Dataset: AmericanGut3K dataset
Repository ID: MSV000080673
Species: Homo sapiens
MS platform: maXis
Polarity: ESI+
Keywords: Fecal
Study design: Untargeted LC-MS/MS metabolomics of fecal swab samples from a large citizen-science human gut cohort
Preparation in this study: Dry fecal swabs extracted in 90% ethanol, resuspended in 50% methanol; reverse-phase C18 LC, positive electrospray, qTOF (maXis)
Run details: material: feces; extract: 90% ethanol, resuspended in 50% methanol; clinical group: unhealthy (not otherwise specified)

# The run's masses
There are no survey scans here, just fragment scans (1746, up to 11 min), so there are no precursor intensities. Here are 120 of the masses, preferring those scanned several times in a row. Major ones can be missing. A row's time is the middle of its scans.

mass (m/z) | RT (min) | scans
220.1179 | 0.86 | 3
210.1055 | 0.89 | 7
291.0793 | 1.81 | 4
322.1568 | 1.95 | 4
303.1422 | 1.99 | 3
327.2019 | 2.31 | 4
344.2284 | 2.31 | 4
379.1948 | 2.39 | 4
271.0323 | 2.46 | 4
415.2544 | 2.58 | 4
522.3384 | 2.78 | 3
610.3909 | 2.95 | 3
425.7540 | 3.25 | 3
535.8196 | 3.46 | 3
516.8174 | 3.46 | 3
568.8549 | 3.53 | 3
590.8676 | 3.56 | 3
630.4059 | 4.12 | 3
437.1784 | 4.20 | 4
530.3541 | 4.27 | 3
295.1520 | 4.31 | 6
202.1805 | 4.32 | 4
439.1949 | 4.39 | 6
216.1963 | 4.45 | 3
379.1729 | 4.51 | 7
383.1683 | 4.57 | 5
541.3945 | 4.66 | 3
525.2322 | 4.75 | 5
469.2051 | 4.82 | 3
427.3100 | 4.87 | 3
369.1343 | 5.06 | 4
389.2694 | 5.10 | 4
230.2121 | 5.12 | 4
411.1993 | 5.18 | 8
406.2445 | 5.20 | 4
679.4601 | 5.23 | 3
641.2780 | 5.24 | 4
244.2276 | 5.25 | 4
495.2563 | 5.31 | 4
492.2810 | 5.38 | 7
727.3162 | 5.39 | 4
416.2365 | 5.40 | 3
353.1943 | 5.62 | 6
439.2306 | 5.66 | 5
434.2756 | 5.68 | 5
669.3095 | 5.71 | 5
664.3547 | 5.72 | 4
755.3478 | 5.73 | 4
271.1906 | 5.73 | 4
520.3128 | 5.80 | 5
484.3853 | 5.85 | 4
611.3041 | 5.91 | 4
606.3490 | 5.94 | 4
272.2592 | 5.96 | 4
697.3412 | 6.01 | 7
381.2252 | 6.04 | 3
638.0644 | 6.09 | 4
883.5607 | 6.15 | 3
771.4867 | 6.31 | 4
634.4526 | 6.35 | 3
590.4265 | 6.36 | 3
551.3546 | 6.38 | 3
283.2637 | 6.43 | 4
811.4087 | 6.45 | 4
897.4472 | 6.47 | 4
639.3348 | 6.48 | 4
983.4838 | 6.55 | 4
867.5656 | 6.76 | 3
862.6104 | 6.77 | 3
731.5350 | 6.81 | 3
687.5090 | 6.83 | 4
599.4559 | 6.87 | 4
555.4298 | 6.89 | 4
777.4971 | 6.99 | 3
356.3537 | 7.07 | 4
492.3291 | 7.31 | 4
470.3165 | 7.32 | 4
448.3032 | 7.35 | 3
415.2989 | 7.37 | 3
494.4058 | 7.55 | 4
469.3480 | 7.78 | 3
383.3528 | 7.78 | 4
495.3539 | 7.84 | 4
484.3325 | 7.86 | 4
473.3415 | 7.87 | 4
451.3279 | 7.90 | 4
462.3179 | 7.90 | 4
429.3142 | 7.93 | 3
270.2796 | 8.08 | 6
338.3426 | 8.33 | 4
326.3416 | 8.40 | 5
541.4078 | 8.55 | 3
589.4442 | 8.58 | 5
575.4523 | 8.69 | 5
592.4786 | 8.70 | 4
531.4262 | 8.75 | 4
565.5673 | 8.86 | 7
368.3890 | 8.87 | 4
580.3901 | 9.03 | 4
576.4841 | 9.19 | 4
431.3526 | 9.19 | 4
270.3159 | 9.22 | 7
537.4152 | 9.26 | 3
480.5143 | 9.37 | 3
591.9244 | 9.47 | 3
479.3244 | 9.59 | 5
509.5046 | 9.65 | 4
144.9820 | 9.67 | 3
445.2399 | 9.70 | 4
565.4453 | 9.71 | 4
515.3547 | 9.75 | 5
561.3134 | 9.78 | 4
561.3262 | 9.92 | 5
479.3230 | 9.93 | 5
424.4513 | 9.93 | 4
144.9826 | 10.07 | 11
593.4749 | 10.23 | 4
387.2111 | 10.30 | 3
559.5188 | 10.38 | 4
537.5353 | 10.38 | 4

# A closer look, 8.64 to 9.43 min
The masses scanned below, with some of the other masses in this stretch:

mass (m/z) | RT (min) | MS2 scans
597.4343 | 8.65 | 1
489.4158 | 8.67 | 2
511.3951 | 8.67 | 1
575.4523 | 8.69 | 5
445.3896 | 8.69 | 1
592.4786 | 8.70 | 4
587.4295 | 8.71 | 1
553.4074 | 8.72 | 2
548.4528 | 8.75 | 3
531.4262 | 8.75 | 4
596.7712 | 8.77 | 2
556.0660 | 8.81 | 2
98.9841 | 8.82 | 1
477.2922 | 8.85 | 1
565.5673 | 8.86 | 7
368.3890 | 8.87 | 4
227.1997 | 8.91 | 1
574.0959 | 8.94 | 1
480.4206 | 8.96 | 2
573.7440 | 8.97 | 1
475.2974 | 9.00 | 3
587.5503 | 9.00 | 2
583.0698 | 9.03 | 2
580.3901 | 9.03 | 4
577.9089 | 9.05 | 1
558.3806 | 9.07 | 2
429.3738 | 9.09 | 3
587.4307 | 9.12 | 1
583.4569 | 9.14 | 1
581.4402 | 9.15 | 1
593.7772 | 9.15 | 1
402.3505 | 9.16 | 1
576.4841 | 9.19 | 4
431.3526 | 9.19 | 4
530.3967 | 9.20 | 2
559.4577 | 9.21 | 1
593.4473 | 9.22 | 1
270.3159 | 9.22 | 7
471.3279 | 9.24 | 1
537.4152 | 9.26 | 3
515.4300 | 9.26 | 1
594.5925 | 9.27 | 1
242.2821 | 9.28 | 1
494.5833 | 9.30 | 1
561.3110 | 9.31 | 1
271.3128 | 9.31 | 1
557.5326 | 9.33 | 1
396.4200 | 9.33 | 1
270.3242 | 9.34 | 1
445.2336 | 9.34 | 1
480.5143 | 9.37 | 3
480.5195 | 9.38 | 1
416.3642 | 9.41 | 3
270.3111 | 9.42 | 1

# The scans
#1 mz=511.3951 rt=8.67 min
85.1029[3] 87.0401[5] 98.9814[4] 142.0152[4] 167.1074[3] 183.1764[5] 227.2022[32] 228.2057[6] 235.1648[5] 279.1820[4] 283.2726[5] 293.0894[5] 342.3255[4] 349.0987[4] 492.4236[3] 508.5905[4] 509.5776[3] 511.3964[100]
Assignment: Ion formula probably C28H56NaO6+. A better scan would help confirm this.

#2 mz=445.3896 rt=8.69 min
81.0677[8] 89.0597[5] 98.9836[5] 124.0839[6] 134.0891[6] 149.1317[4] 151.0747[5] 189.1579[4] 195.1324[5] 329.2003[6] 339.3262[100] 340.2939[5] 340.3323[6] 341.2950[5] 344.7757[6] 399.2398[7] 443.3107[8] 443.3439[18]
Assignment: Ion formula probably C26H53O5+. Estimated probability 0.57.
Ranked candidates for C26H52O5 [M+H]+: 32% 2-[2-(2-hydroxyethoxy)ethoxy]ethyl icosanoate, CCCCCCCCCCCCCCCCCCCC(=O)OCCOCCOCCO | 8% 2-[2-(2-hydroxyethoxy)ethoxy]ethyl 2,2-dihexyloctanoate, CCCCCCC(CCCCCC)(CCCCCC)C(=O)OCCOCCOCCO | 5% CCCCC(CC)CC(CC)(CC(CC)CCCC)C(=O)OCCOCCOCCO | 55% something else
Peak formulas, by exact mass: 149.1317: C11H17+ | 151.0747: C9H11O2+ | 339.3262: C22H43O2+

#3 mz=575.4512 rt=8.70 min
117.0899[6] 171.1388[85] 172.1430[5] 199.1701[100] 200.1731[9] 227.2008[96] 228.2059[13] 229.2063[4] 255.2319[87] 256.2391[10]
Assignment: [M+H]+ of C32H62O8; a weak lead is CCCCCCCCCCCC(=O)OCCOCCOCCOCCOCCOC(=O)CCCCCCCCC or something close to it. Estimated probability 0.69. Class: Glycerolipids.
Peak formulas, by exact mass: 117.0899: C6H13O2+ | 199.1701: C12H23O2+ | 227.2008: C14H27O2+ | 255.2319: C16H31O2+

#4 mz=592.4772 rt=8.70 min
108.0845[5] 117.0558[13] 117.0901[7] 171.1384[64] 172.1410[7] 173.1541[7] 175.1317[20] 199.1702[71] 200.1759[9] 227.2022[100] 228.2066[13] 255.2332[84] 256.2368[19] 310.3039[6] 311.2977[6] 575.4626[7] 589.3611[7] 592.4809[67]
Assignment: Elutes with scan 3, and the two masses fit one molecule, C32H62O8, as [M+H]+ there and [M+NH4]+ here. So this ion is probably C32H66NO8+.

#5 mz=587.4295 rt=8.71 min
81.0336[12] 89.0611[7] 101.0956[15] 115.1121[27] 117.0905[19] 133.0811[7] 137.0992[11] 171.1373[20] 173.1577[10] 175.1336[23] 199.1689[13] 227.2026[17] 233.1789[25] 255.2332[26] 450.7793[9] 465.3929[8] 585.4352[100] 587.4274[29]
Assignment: By mass alone: 115.1121 C7H15O+, 81.0336 C5H5O+. Formula: undetermined. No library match.

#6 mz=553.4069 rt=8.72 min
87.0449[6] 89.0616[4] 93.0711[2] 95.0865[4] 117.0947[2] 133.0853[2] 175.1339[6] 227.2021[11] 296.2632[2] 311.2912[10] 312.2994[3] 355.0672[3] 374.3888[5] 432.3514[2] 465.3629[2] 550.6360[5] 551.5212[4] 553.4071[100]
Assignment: Ion formula probably C30H58NaO7+. This ion alone may not settle the call.

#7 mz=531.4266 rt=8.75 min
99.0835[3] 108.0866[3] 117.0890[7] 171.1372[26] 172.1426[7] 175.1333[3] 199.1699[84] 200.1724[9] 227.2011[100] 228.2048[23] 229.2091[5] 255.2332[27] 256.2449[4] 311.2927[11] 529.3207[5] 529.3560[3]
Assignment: Ion formula C30H59O7+; adduct and structure open. A better scan would help confirm this. Estimated probability 0.93.
Peak formulas, by exact mass: 171.1372: C10H19O2+ | 199.1699: C12H23O2+ | 227.2011: C14H27O2+ | 311.2927: C20H39O2+

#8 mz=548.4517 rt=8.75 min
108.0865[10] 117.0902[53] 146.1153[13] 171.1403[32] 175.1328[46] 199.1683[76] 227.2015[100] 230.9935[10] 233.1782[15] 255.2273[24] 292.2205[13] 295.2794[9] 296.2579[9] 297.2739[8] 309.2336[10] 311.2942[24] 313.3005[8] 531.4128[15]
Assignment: Ion formula probably C30H62NO7+. A better scan would help confirm this. Estimated probability 0.81.
Peak formulas, by exact mass: 117.0902: C6H13O2+ | 175.1328: C9H19O3+ | 199.1683: C12H23O2+ | 227.2015: C14H27O2+ | 233.1782: C15H23NO+• | 296.2579: C18H34NO2+ | 311.2942: C20H39O2+

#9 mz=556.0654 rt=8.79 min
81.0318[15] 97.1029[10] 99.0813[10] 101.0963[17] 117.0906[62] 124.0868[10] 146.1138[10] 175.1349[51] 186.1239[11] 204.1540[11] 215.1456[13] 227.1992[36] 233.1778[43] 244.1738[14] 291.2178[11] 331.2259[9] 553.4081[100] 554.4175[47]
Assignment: By mass alone: 101.0963 C6H13O+, 99.0813 C6H11O+. Formula: undetermined. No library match.

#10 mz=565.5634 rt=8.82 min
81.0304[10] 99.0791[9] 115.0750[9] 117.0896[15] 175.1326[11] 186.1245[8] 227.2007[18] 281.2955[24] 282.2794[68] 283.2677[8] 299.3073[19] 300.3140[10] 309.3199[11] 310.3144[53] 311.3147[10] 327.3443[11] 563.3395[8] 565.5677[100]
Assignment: Ion formula probably C36H73N2O2+. A better scan would help confirm this.

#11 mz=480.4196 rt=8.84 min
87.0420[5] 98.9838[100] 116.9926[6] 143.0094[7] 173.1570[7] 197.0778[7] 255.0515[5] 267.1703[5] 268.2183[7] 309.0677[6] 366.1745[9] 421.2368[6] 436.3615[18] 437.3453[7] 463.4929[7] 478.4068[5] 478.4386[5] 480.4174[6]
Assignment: Ion C26H59NO4P+, likely [M+NH4]+ of C26H55O4P; structure open. Estimated probability 0.71. Class: Organic phosphoric acids and derivatives. A better scan would help confirm this.
Ranked candidates for C26H55O4P [M+NH4]+: 23% didodecyl ethyl phosphate, CCCCCCCCCCCCOP(=O)(OCC)OCCCCCCCCCCCC | 77% something else
Peak formulas, by exact mass: 98.9838: H4O4P+ | 267.1703: C12H28O4P+ | 480.4174: precursor

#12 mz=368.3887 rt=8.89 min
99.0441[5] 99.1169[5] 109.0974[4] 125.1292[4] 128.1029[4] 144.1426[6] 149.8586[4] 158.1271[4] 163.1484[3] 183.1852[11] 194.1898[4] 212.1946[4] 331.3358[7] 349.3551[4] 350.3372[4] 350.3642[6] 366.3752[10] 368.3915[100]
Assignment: By mass alone: 163.1484 C12H19+, 99.1169 C7H15+, 99.0441 C5H7O2+. Formula: undetermined. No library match.

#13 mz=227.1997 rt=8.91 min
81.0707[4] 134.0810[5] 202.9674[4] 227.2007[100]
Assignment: Ion formula probably C14H27O2+. A better scan would help confirm this.

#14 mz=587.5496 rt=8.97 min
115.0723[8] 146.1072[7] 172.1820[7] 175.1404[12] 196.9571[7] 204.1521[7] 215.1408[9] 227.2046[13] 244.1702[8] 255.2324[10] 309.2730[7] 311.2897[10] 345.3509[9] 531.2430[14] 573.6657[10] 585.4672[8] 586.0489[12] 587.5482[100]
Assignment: Ion formula probably C36H72N2NaO2+. This ion alone may not settle the call.

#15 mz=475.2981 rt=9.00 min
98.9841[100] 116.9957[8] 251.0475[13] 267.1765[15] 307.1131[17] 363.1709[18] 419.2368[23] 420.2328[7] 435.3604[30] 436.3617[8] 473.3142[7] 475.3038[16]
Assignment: Ion formula probably C28H44O4P+. A better scan would help confirm this. Estimated probability 0.88.
Ranked candidates for C28H43O4P [M+H]+: 12% CC(C)(C)CC(C)(C)c1ccc(OP(=O)(O)Oc2ccc(C(C)(C)CC(C)(C)C)cc2)cc1 | 4% bis(2,4-ditert-butylphenyl) hydrogen phosphate, CC(C)(C)c1ccc(OP(=O)(O)Oc2ccc(C(C)(C)C)cc2C(C)(C)C)c(C(C)(C)C)c1 | 84% something else
Peak formulas, by exact mass: 98.9841: H4O4P+ | 363.1709: C20H28O4P+

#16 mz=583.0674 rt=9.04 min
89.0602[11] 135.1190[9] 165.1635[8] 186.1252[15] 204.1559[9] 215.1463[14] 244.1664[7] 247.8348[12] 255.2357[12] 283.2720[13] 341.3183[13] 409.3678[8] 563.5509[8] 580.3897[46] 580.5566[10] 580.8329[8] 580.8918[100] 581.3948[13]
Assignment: By mass alone: 165.1635 C12H21+, 89.0602 C4H9O2+. Formula: undetermined. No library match.

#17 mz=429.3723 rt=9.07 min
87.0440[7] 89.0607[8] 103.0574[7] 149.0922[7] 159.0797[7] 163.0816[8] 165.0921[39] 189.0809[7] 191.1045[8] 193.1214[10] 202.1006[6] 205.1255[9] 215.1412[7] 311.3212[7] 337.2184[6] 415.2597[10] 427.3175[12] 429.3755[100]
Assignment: By mass alone: 87.0440 C4H7O2+. Formula: undetermined. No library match.

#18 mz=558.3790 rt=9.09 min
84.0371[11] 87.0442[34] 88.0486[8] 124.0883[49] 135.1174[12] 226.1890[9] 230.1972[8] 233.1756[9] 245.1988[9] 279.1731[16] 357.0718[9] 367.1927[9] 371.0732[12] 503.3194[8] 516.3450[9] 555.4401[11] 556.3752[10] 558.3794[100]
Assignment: By mass alone: 135.1174 C10H15+, 87.0442 C4H7O2+. Formula: undetermined. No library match.

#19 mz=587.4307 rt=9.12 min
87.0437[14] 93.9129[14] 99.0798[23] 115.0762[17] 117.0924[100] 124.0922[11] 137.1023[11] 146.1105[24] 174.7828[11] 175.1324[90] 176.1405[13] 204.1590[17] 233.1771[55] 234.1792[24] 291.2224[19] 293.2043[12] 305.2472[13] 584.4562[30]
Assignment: Ion formula probably C36H59O6+. A better scan would help confirm this.

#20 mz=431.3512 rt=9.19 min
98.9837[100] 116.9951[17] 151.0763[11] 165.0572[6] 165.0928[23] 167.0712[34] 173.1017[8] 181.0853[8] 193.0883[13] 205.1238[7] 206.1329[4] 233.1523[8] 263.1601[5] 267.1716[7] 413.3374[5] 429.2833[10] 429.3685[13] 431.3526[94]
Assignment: Ion formula probably C28H47O3+. A better scan would help confirm this. Some main peaks are unassigned, so the spectrum may be mixed.

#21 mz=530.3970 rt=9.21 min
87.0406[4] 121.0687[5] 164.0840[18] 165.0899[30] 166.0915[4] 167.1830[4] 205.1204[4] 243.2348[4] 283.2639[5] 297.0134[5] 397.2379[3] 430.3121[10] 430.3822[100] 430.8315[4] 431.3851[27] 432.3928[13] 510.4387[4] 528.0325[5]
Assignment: Ion formula probably C34H53NNaO2+. This ion alone may not settle the call. Estimated probability 0.85.
Peak formulas, by exact mass: 165.0899: C10H13O2+ | 283.2639: C18H35O2+ | 430.3822: C29H50O2+•

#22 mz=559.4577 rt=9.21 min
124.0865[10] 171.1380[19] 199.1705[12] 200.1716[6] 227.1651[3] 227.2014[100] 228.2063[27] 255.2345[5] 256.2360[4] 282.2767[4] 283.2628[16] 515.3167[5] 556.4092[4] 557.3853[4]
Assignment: Ion C32H63O7+, likely [M+H]+ of C32H62O7; structure open. A better scan would help confirm this. Estimated probability 0.84.
Ranked candidates: 45% CCCCCCCCCCCC(=O)OCCOCCOCCOCCOC(=O)CCCCCCCCCCC as [M+H]+ | 7% CCCCCCCCCCCC(=O)OCCOCCOCCOCCOCCOCCOCCCCCCCC as [M+H-H2O]+ | 48% something else
Peak formulas, by exact mass: 171.1380: C10H19O2+ | 227.2014: C14H27O2+ | 283.2628: C18H35O2+

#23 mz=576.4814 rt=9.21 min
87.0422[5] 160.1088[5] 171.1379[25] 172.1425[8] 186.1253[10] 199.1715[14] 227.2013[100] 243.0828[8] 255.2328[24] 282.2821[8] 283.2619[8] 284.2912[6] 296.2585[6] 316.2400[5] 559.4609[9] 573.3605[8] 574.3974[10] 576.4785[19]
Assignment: Elutes with scan 22, and the two masses fit one molecule, C32H62O7, as [M+H]+ there and [M+NH4]+ here. The ion is then C32H66NO7+.
Peak formulas, by exact mass: 171.1379: C10H19O2+ | 227.2013: C14H27O2+ | 255.2328: C16H31O2+ | 283.2619: C18H35O2+ | 296.2585: C18H34NO2+ | 576.4785: precursor

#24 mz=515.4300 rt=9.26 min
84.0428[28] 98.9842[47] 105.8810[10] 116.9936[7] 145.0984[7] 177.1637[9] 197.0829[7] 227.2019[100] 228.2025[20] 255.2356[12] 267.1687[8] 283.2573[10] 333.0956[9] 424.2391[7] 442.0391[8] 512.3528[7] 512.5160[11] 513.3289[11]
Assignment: Ion formula probably C30H59O6+.

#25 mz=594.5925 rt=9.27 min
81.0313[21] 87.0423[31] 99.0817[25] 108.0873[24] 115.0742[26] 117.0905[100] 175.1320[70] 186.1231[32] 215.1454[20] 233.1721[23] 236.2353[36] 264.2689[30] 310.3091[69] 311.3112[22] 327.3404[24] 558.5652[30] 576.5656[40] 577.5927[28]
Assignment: Tentative formulas, best first: C37H76N3O2+, score 0.10. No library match.

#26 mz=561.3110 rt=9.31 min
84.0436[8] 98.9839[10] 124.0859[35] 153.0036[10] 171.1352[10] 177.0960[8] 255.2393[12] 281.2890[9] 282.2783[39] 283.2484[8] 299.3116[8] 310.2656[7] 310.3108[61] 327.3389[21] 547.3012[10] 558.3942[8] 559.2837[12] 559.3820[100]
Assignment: By mass alone: 124.0859 C6H10N3+, 84.0436 C4H6NO+. Formula: undetermined. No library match.

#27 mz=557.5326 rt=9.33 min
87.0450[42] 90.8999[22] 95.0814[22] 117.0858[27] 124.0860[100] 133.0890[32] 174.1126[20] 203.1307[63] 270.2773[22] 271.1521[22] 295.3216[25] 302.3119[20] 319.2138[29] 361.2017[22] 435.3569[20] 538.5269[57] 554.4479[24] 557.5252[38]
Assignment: Ion formula probably C34H70NO4+. What was isolated is the M+1 isotope of that ion.

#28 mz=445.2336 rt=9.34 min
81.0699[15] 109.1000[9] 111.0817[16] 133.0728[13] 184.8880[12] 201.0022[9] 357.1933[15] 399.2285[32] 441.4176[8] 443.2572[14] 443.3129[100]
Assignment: Neutral losses: CH2O2 to 399.2285. By mass alone: 81.0699 C6H9+. Formula: undetermined. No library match.

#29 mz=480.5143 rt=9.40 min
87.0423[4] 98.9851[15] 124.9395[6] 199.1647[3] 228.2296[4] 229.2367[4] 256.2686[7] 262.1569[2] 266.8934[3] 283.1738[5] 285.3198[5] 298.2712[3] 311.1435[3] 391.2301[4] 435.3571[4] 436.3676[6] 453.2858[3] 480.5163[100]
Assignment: Ion formula probably C32H66NO+. A better scan would help confirm this.

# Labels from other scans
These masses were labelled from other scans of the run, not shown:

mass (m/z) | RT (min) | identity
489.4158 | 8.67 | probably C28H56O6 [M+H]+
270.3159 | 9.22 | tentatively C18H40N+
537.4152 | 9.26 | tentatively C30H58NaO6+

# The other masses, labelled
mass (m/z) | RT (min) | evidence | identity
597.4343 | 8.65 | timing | probably [M+Na]+ of the molecule that gives 575.4523 (C32H62O8), usually a lab contaminant
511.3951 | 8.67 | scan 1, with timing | probably [M+Na]+ of the molecule that gives 489.4158 (C28H56O6)
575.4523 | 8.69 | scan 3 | tentatively CCCCCCCCCCCC(=O)OCCOCCOCCOCCOCCOC(=O)CCCCCCCCC or an isomer, C32H62O8 [M+H]+, usually a lab contaminant
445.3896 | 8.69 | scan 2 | tentatively C26H53O5+
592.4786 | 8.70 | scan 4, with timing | probably [M+NH4]+ of the molecule that gives 575.4523 (C32H62O8), usually a lab contaminant
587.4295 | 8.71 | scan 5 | no label
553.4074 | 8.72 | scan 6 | tentatively C30H58NaO7+
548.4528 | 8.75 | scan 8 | tentatively C30H62NO7+
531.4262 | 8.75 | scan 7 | probably C30H59O7+
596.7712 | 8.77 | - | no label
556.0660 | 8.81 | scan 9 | no label
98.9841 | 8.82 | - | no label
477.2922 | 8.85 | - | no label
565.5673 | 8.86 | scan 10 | tentatively C36H73N2O2+
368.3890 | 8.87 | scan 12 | no label
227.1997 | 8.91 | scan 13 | tentatively C14H27O2+
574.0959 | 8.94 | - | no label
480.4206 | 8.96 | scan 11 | probably C26H55O4P [M+NH4]+
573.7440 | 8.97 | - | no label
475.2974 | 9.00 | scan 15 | tentatively C28H44O4P+
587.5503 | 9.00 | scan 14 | tentatively C36H72N2NaO2+
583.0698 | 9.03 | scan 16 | no label
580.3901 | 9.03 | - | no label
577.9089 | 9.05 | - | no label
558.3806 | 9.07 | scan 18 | no label
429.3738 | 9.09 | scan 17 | no label
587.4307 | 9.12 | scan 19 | tentatively C36H59O6+
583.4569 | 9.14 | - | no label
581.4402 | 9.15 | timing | probably [M+Na]+ of the molecule that gives 559.4577 (C32H62O7)
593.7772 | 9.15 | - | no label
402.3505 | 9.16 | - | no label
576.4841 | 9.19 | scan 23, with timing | probably [M+NH4]+ of the molecule that gives 559.4577 (C32H62O7)
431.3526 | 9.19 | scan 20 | tentatively C28H47O3+ (the spectrum may be mixed)
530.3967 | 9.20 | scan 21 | tentatively C34H53NNaO2+
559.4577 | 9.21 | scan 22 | probably C32H62O7 [M+H]+
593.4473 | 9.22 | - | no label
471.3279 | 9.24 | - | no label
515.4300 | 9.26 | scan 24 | tentatively C30H59O6+
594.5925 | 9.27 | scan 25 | no label
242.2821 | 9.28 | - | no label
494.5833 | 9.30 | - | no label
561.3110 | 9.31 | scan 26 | no label
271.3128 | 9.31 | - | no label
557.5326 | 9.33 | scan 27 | perhaps an isotope peak of C34H70NO4+
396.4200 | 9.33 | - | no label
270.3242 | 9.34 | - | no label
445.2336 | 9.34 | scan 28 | no label
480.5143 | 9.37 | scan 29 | tentatively C32H66NO+
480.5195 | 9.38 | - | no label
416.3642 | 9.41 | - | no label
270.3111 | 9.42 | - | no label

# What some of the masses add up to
- At 8.67 min, 2 masses probably come from one molecule, C28H56O6: 489.4158 [M+H]+ and 511.3951 [M+Na]+.
- At 8.69 min, 3 masses probably come from one molecule, tentatively CCCCCCCCCCCC(=O)OCCOCCOCCOCCOCCOC(=O)CCCCCCCCC or an isomer (C32H62O8), usually a lab contaminant: 575.4523 [M+H]+, 597.4343 [M+Na]+ and 592.4786 [M+NH4]+.
- At 9.21 min, 3 masses probably come from one molecule, C32H62O7: 559.4577 [M+H]+, 581.4402 [M+Na]+ and 576.4841 [M+NH4]+.